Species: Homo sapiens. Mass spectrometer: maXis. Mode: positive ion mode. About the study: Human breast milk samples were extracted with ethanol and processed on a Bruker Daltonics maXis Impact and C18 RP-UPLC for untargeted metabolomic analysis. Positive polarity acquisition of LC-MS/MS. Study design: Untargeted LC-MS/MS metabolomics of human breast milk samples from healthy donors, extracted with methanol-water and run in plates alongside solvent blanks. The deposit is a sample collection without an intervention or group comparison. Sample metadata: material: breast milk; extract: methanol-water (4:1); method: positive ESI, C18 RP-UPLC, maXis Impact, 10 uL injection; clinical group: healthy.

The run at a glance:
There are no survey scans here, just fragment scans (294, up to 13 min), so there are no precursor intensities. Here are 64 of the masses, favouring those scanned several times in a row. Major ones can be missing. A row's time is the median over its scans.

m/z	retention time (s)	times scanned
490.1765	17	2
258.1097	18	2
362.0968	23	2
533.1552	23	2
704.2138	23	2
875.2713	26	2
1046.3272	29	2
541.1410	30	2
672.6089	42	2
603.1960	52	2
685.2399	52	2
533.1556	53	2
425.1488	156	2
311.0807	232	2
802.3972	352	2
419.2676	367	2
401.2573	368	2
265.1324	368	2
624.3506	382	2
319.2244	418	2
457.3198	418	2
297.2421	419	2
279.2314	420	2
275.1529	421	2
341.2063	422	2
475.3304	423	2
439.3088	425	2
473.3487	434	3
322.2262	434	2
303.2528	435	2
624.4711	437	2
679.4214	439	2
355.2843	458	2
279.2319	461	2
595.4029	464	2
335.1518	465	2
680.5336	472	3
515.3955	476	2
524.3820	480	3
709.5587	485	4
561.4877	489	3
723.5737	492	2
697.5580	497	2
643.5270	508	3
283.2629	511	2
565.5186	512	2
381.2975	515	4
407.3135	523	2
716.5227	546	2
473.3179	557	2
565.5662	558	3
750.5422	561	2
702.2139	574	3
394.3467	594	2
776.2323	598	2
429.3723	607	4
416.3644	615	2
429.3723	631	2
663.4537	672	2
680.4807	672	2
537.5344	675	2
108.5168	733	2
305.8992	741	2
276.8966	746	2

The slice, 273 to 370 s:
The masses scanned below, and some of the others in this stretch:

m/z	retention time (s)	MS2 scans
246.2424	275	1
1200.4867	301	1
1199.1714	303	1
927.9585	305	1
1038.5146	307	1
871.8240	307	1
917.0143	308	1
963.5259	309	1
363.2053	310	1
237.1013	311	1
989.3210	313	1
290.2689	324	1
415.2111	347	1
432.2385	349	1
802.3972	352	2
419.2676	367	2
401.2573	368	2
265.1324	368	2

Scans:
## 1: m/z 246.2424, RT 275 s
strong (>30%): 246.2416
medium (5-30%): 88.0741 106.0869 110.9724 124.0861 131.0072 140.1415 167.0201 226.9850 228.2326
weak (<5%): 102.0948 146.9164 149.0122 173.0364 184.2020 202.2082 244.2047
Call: Composition C14H32NO2+; not identified further.

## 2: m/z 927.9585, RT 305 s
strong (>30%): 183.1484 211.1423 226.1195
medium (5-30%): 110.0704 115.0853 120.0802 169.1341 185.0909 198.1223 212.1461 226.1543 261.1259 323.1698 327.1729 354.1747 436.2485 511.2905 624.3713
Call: Small ions: 169.1341 C9H17N2O+, 120.0802 C8H10N+, 110.0704 C5H8N3+.

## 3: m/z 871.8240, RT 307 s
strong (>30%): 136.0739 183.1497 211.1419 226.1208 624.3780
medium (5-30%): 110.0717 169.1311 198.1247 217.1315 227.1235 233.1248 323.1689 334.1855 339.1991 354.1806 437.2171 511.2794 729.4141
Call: No confident match or formula.

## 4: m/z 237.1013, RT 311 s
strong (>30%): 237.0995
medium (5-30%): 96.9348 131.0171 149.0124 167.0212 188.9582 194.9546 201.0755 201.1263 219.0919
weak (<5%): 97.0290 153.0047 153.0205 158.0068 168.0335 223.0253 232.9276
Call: Mass differences fit H2O to 219.0919.

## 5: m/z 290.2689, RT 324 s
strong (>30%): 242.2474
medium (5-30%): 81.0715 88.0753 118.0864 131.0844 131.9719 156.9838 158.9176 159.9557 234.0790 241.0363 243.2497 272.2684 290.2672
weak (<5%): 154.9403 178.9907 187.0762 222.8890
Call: Ion formula probably C16H36NO3+. A better scan would help confirm this. Estimated probability 0.88.
Peak assignments: 290.2672 = precursor | 242.2474 = C15H32NO+ (CH4O2 lost) | 118.0864 = C5H12NO2+ (C11H24O lost) | 88.0753 = C4H10NO+

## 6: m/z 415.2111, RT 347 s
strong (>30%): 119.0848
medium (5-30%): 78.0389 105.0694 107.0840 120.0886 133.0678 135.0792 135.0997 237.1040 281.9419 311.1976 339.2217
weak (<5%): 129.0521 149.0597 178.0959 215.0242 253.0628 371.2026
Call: C24H31O6+; most likely C24H30O6 as [M+H]+. No structure assigned. Estimated probability 0.76.
Candidates, with the chance of each: 22% Dimethyldibenzylidene sorbitol, Cc1ccc(C2OC3COC(c4ccc(C)c(C)c4)OC3C(C(O)CO)O2)cc1C as [M+H]+ | 7% Gelomulide O, CC(=O)OC1CC(OC(C)=O)C2(C)C(CCC34OC3C3=C(C)C(=O)OC3CC42)C1(C)C as [M+H-H2O]+ | 71% other
Peak assignments: 149.0597 = C9H9O2+ | 119.0848 = C9H11+ | 105.0694 = C8H9+

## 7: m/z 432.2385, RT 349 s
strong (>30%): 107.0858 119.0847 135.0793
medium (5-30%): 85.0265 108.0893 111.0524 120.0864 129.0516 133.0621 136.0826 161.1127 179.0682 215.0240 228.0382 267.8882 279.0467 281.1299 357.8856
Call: Elutes with scan 6, and the two masses fit one molecule, C24H30O6, as [M+H]+ there and [M+NH4]+ here. The ion is then C24H34NO6+.
Peak assignments: 119.0847 = C9H11+ | 107.0858 = C8H11+

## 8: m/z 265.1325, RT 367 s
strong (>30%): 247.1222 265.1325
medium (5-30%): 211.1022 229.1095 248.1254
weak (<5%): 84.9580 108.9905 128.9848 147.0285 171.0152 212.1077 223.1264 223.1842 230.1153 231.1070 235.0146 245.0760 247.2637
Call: Ion formula probably C17H17N2O+. A better scan would help confirm this. Estimated probability 0.75.
Peak assignments: 265.1325 = precursor | 247.1222 = C17H15N2+ (H2O lost)

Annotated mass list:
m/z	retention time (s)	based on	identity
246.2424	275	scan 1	probably C14H32NO2+
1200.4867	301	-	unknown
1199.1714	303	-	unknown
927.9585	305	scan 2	unknown
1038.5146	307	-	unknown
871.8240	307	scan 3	unknown
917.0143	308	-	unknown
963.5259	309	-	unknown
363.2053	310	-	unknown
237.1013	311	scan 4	unknown
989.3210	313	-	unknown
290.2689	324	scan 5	tentatively C16H36NO3+
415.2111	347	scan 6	probably C24H30O6 [M+H]+
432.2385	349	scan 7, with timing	probably [M+NH4]+ of the molecule that gives 415.2111 (C24H30O6)
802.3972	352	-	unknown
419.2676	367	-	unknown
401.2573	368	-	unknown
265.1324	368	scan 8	tentatively C17H17N2O+

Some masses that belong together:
- At 347 s, 2 masses probably come from one molecule, C24H30O6: 415.2111 [M+H]+ and 432.2385 [M+NH4]+.